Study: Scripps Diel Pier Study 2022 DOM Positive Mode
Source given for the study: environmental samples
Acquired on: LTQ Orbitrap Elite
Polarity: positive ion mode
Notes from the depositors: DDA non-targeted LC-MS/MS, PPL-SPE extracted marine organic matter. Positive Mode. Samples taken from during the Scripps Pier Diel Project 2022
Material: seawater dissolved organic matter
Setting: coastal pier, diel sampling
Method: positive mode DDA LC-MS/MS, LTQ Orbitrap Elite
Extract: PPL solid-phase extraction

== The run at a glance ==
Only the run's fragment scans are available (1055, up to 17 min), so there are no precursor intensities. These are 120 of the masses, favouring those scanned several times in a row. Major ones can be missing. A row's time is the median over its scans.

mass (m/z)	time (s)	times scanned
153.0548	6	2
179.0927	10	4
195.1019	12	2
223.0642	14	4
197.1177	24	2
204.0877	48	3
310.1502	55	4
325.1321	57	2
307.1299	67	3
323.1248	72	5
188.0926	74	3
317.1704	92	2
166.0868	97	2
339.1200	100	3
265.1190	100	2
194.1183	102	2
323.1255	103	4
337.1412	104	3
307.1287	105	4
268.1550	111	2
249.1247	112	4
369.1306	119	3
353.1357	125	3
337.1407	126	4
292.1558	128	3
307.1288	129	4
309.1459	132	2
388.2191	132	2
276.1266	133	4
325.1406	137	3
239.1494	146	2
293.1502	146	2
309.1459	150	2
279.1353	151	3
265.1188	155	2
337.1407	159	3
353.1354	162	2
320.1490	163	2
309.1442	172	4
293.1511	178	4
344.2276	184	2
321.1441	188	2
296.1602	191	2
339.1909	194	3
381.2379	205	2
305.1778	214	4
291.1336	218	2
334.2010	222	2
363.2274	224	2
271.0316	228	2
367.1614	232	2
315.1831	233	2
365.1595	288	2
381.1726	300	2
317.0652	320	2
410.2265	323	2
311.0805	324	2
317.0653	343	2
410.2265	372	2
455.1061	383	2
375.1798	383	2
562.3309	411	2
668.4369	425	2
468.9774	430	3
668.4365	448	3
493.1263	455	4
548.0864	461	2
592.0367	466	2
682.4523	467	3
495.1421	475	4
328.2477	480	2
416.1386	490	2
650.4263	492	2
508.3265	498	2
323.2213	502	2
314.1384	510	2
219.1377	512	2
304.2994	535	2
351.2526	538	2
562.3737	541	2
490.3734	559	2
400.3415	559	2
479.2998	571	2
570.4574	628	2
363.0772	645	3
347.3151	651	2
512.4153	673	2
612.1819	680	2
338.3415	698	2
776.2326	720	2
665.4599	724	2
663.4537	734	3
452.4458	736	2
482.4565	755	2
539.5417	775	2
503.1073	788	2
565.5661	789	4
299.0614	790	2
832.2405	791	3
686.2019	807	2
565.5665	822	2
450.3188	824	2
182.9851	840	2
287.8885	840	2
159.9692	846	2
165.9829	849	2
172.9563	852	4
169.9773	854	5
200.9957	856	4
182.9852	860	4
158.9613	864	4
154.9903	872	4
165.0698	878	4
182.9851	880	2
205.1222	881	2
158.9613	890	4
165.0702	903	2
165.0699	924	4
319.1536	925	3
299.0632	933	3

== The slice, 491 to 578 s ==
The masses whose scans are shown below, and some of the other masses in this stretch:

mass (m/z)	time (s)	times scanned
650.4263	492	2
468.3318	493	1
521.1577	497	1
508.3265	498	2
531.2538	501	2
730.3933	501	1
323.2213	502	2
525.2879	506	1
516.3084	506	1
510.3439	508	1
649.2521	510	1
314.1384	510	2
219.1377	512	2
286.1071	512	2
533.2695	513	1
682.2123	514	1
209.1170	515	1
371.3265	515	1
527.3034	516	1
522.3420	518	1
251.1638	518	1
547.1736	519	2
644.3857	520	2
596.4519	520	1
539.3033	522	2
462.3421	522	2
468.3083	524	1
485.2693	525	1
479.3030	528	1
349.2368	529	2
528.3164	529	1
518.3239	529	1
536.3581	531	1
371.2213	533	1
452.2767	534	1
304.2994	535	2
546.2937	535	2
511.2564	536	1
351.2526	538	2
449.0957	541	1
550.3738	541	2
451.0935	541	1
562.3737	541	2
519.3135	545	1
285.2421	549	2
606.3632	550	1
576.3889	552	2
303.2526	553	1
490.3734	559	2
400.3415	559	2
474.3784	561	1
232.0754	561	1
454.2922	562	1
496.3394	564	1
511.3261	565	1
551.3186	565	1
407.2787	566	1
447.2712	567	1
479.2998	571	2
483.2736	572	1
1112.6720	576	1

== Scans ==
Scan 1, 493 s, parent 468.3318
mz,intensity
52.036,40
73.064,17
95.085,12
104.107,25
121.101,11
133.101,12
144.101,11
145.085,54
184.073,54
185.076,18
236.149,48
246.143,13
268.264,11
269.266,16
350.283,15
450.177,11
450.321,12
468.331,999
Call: LDGTS 16:3, C26H45NO6, [M+H]+; lyso-DGTS or lyso-DGTA betaine lipid by its class-specific fragments.
Peak assignments: 468.331: C26H46NO6+ precursor; 450.321: C26H44NO5+ (loss of H2O); 350.283: C25H36N+; 236.149: C10H22NO5+; 145.085: C7H13O3+; 144.101: C7H14NO2+; 133.101: C10H13+; 121.101: C9H13+; 95.085: C7H11+; 73.064: C4H9O+

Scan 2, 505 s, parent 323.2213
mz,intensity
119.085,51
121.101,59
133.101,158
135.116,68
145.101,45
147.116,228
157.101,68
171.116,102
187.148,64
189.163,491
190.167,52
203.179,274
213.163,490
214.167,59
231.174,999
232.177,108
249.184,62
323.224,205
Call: Ion formula C19H31O4+; adduct and structure open. Estimated probability 1.00.
Peak assignments: 323.224: C19H31O4+ precursor; 249.184: C16H25O2+ (loss of C3H6O2); 231.174: C16H23O+ (loss of C3H8O3); 213.163: C16H21+; 203.179: C15H23+; 189.163: C14H21+; 187.148: C14H19+; 171.116: C13H15+; 157.101: C12H13+; 147.116: C11H15+; 145.101: C11H13+; 135.116: C10H15+; 133.101: C10H13+; 121.101: C9H13+; 119.085: C9H11+

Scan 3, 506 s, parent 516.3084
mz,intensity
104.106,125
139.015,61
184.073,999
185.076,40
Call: Lipid: LPC 18:4 (C26H46NO7P, [M+H]+).
Peak assignments: 184.073: C5H15NO4P+; 139.015: C3H8O4P+; 104.106: C5H14NO+

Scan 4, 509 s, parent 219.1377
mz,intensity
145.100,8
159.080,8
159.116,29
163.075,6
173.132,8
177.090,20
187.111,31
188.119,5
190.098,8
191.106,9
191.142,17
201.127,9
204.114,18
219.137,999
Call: Ion formula C14H19O2+; adduct and structure open. Estimated probability 1.00.
Peak assignments: 219.137: C14H19O2+ precursor; 204.114: C13H16O2+•; 201.127: C14H17O+ (loss of H2O); 191.142: C13H19O+ (loss of CO); 191.106: C12H15O2+ (loss of C2H4); 190.098: C12H14O2+•; 188.119: C13H16O+•; 187.111: C13H15O+ (loss of CH4O); 177.090: C11H13O2+ (loss of C3H6); 173.132: C13H17+ (loss of CH2O2); 163.075: C10H11O2+ (loss of C4H8); 159.116: C12H15+ (loss of C2H4O2); 159.080: C11H11O+ (loss of C3H8O); 145.100: C11H13+ (loss of C3H6O2)

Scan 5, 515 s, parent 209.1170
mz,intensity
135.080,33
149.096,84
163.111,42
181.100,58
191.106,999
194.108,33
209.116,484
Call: Likely formula C12H16O3 ([M+H]+, ion C12H17O3+). Estimated probability 0.96.
Peak assignments: 209.116: C12H17O3+ precursor; 191.106: C12H15O2+ (loss of H2O); 163.111: C11H15O+ (loss of CH2O2); 149.096: C10H13O+ (loss of C2H4O2)

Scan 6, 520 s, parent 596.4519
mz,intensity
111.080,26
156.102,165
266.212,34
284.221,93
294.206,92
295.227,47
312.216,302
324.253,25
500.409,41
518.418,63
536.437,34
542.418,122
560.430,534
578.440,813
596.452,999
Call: Ion formula C34H62NO7+; adduct and structure open. Estimated probability 0.91.
Peak assignments: 596.452: C34H62NO7+ precursor; 578.440: C34H60NO6+ (loss of H2O); 560.430: C34H58NO5+ (loss of 2 H2O); 542.418: C34H56NO4+ (loss of 3 H2O); 518.418: C32H56NO4+ (loss of C2H6O3); 312.216: C17H30NO4+; 295.227: C18H31O3+; 294.206: C17H28NO3+; 284.221: C16H30NO3+; 156.102: C8H14NO2+

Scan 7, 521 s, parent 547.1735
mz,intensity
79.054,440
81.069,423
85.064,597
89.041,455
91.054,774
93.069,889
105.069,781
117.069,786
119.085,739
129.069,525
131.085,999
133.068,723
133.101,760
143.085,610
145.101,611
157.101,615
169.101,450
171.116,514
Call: Fragments with one fitting formula: 171.116 C13H15+, 169.101 C13H13+, 157.101 C12H13+, 145.101 C11H13+, 143.085 C11H11+, 133.101 C10H13+, 131.085 C10H11+, 129.069 C10H9+, 119.085 C9H11+, 117.069 C9H9+, 105.069 C8H9+, 93.069 C7H9+, 91.054 C7H7+, 85.064 C5H9O+, 81.069 C6H9+, 79.054 C6H7+. Tentative formulas, best first: C34H27O7+, score 0.10; C26H31N2O9S+, score 0.08. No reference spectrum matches.

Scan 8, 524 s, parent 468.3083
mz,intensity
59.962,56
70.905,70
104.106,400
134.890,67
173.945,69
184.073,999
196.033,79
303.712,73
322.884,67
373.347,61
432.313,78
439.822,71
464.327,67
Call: LPC 14:0, C22H46NO7P, [M+H]+; lysophosphatidylcholine by its class-specific fragments.
Peak assignments: 184.073: C5H15NO4P+; 104.106: C5H14NO+

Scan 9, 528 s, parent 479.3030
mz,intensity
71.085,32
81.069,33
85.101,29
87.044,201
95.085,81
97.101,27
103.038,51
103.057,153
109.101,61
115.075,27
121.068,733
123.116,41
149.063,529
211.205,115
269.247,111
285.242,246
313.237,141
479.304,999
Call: Tentative formulas, best first: C24H47O7S+, score 0.79. The first would be C24H46O7S as [M+H]+. Assuming C24H47O7S+: assigned product ions: 313.237 C18H33O4+, 285.242 C17H33O3+, 269.247 C17H33O2+, 211.205 C14H27O+, 149.063 C6H13O2S+, 123.116 C9H15+, 121.068 C5H13OS+, 109.101 C8H13+, 103.057 C5H11S+, 103.038 C4H7O3+, 95.085 C7H11+, 87.044 C4H7O2+, 85.101 C6H13+, 81.069 C6H9+, 71.085 C5H11+. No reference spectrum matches.

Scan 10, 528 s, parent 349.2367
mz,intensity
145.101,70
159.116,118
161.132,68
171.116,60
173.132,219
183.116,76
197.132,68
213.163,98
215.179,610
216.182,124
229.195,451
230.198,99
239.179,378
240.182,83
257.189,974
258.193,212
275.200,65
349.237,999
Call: Likely formula C21H32O4 ([M+H]+, ion C21H33O4+). Estimated probability 0.75.
Peak assignments: 349.237: C21H33O4+ precursor; 275.200: C18H27O2+ (loss of C3H6O2); 257.189: C18H25O+ (loss of C3H8O3); 239.179: C18H23+; 229.195: C17H25+; 215.179: C16H23+; 213.163: C16H21+; 183.116: C14H15+; 173.132: C13H17+; 171.116: C13H15+; 161.132: C12H17+; 159.116: C12H15+; 145.101: C11H13+

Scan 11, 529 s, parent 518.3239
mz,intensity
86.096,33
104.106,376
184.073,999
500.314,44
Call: [M+H]+ of LPC 18:3, C26H48NO7P (rule-based lipid annotation).
Peak assignments: 184.073: C5H15NO4P+; 104.106: C5H14NO+

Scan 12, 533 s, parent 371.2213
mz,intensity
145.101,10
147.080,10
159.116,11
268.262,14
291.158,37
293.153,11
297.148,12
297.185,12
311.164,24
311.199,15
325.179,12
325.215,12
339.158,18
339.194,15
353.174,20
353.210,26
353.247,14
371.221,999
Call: Ion formula C23H31O4+; adduct and structure open. Estimated probability 0.98.
Peak assignments: 371.221: C23H31O4+ precursor; 353.210: C23H29O3+ (loss of H2O); 339.194: C22H27O3+ (loss of CH4O); 325.215: C22H29O2+ (loss of CH2O2); 325.179: C21H25O3+ (loss of C2H6O); 311.199: C21H27O2+ (loss of C2H4O2); 311.164: C20H23O3+ (loss of C3H8O); 297.148: C19H21O3+ (loss of C4H10O); 293.153: C20H21O2+; 291.158: C17H23O4+ (loss of C6H8); 159.116: C12H15+; 147.080: C10H11O+; 145.101: C11H13+

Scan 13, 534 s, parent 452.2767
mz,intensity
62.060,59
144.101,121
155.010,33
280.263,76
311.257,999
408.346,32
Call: [M+H]+ of LPE 16:1, C21H42NO7P (rule-based lipid annotation).
Peak assignments: 311.257: C19H35O3+; 280.263: C18H34NO+; 144.101: C7H14NO2+; 62.060: C2H8NO+

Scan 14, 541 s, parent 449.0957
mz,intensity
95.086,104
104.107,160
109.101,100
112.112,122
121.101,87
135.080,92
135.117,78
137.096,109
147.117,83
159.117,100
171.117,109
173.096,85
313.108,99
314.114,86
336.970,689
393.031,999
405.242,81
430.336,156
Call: Precursor loses C4H8 to 393.031. Fragments with one fitting formula: 159.117 C12H15+, 147.117 C11H15+, 135.117 C10H15+, 135.080 C9H11O+, 112.112 C7H14N+. No formula scored well. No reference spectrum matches.

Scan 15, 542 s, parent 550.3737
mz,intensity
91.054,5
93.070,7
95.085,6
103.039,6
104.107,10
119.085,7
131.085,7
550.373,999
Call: Level 4: C31H52NO7+.
Peak assignments: 550.373: C31H52NO7+ precursor; 131.085: C10H11+; 119.085: C9H11+; 104.107: C5H14NO+; 103.039: C4H7O3+; 95.085: C7H11+; 93.070: C7H9+; 91.054: C7H7+

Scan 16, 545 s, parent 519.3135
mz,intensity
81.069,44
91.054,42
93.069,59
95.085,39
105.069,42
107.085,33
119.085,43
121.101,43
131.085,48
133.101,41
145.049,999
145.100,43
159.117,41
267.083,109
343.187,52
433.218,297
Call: Fragments with one fitting formula: 145.049 C6H9O4+, 93.069 C7H9+. Tentative formulas, best first: C30H47O5S+, score 0.25. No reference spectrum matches.

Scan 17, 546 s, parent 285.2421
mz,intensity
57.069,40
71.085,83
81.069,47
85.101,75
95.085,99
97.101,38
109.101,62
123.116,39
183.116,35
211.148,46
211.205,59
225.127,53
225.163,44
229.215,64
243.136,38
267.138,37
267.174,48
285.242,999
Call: Ion formula C17H33O3+; adduct and structure open. Estimated probability 1.00.
Peak assignments: 285.242: C17H33O3+ precursor; 229.215: C14H29O2+ (loss of C3H4O); 211.205: C14H27O+ (loss of C3H6O2); 123.116: C9H15+; 109.101: C8H13+; 97.101: C7H13+; 95.085: C7H11+; 85.101: C6H13+; 81.069: C6H9+; 71.085: C5H11+; 57.069: C4H9+

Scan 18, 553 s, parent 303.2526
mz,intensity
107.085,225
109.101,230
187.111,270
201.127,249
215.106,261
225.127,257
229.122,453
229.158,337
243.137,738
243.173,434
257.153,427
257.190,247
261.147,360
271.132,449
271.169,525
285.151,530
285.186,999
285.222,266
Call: Ion formula C17H35O4+; adduct and structure open. Another ion of the same compound would help confirm this.

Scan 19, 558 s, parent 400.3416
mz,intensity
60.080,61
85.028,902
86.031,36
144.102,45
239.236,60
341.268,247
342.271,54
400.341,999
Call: Ion formula C23H46NO4+; adduct and structure open. Estimated probability 1.00. Likely class: Fatty Acyls.
Peak assignments: 400.341: C23H46NO4+ precursor; 341.268: C20H37O4+ (loss of C3H9N); 239.236: C16H31O+; 144.102: C7H14NO2+; 85.028: C4H5O2+; 60.080: C3H10N+

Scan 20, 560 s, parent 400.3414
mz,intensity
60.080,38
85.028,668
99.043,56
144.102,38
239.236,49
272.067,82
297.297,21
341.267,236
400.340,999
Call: Ion formula C23H46NO4+; adduct and structure open. Estimated probability 1.00. Likely class: Fatty Acyls.
Peak assignments: 400.340: C23H46NO4+ precursor; 341.267: C20H37O4+ (loss of C3H9N); 239.236: C16H31O+; 144.102: C7H14NO2+; 99.043: C5H7O2+; 85.028: C4H5O2+; 60.080: C3H10N+

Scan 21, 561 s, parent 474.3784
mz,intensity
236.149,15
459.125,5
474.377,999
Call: Ion formula probably C26H52NO6+. This scan alone may not settle the call. Estimated probability 0.86.
Peak assignments: 474.377: C26H52NO6+ precursor; 236.149: C10H22NO5+

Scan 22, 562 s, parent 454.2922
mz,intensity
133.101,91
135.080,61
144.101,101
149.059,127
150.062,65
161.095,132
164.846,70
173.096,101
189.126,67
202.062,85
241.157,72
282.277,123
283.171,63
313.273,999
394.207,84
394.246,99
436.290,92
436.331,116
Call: Fragments are those of a lysophosphatidylethanolamine. Mass fits LPE 16:0, C21H44NO7P, as [M+H]+. Branching and the place of the chain on the backbone are not determined.
Peak assignments: 313.273: C19H37O3+; 282.277: C18H36NO+; 241.157: C17H21O+; 202.062: C8H13NO3P+; 173.096: C12H13O+; 161.095: C11H13O+; 149.059: C9H9O2+; 144.101: C7H14NO2+; 135.080: C9H11O+; 133.101: C10H13+

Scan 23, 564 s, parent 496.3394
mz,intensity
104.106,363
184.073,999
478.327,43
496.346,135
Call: [M+H]+ of LPC 16:0, C24H50NO7P (rule-based lipid annotation).
Peak assignments: 478.327: C24H49NO6P+ (loss of H2O); 184.073: C5H15NO4P+; 104.106: C5H14NO+

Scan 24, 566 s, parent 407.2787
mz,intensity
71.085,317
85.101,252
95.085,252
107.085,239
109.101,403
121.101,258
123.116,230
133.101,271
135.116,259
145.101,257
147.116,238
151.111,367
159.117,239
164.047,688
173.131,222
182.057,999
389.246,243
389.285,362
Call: Likely formula C24H38O5 ([M+H]+, ion C24H39O5+). Estimated probability 0.86.
Peak assignments: 182.057: C9H10O4+•; 173.131: C13H17+; 164.047: C9H8O3+•; 159.117: C12H15+; 151.111: C10H15O+; 147.116: C11H15+; 145.101: C11H13+; 135.116: C10H15+; 133.101: C10H13+; 123.116: C9H15+; 121.101: C9H13+; 109.101: C8H13+; 107.085: C8H11+; 95.085: C7H11+; 85.101: C6H13+; 71.085: C5H11+

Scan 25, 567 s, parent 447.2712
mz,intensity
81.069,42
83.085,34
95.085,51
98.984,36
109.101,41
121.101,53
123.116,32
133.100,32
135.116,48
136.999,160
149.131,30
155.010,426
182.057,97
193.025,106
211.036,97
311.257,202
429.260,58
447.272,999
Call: Precursor loses H2O to 429.260. Fragments with one fitting formula: 135.116 C10H15+, 123.116 C9H15+, 121.101 C9H13+, 109.101 C8H13+, 95.085 C7H11+, 83.085 C6H11+, 81.069 C6H9+. Tentative formulas, best first: C24H40NaO6+, score 0.48. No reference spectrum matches.

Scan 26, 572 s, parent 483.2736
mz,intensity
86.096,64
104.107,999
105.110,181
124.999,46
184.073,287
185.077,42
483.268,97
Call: Ion formula probably C22H44O9P+. Some main peaks are unassigned, so the spectrum may be mixed.

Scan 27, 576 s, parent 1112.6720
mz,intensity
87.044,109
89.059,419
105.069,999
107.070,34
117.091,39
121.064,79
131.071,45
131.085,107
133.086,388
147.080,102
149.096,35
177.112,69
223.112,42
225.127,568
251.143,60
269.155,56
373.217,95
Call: Ion formula probably C58H98NO19+. Estimated probability 0.51.
Peak assignments: 251.143: C18H19O+; 225.127: C16H17O+; 177.112: C8H17O4+; 147.080: C10H11O+; 133.086: C6H13O3+; 131.085: C10H11+; 131.071: C6H11O3+; 121.064: C8H9O+; 105.069: C8H9+; 89.059: C4H9O2+; 87.044: C4H7O2+

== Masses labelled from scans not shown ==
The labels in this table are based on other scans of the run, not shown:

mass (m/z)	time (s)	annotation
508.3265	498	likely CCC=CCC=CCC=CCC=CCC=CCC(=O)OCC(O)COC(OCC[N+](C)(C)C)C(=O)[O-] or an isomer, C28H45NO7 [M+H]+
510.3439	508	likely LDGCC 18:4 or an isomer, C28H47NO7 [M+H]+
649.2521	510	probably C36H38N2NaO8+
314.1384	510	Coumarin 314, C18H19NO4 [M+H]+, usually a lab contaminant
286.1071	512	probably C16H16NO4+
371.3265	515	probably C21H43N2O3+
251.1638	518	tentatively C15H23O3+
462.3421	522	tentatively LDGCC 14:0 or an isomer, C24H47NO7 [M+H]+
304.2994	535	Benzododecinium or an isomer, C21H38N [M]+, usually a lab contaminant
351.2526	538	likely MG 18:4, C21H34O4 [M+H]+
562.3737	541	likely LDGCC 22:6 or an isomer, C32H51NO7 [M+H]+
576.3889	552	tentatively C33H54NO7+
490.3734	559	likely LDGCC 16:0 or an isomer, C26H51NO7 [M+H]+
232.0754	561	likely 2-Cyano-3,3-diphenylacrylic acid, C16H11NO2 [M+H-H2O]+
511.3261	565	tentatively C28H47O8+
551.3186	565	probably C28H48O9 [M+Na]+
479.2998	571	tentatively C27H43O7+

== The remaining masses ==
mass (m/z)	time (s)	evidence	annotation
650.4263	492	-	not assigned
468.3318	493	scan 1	LDGTS 16:3, C26H45NO6 [M+H]+
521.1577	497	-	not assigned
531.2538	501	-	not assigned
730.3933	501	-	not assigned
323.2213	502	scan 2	C19H31O4+
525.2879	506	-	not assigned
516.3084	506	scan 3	LPC 18:4, C26H46NO7P [M+H]+
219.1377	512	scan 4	C14H19O2+
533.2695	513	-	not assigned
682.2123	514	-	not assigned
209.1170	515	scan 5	probably C12H16O3 [M+H]+
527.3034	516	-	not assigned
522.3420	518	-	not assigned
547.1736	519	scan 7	not assigned
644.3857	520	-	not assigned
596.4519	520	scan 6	C34H62NO7+
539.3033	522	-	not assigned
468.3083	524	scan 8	LPC 14:0, C22H46NO7P [M+H]+
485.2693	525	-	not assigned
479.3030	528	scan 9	not assigned
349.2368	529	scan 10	probably C21H32O4 [M+H]+
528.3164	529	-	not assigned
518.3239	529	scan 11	LPC 18:3, C26H48NO7P [M+H]+
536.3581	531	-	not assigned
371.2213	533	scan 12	C23H31O4+
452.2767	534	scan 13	LPE 16:1, C21H42NO7P [M+H]+
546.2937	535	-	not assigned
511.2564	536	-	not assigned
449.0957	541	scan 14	not assigned
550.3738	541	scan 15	C31H52NO7+
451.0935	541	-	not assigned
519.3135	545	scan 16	not assigned
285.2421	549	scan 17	C17H33O3+
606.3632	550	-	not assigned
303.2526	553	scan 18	probably C17H35O4+
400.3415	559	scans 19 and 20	C23H46NO4+
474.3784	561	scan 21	tentatively C26H52NO6+
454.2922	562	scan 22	LPE 16:0, C21H44NO7P [M+H]+
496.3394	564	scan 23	LPC 16:0, C24H50NO7P [M+H]+
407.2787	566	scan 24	probably C24H38O5 [M+H]+
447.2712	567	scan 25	not assigned
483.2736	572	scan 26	tentatively C22H44O9P+ (the spectrum may be mixed)
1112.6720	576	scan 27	tentatively C58H98NO19+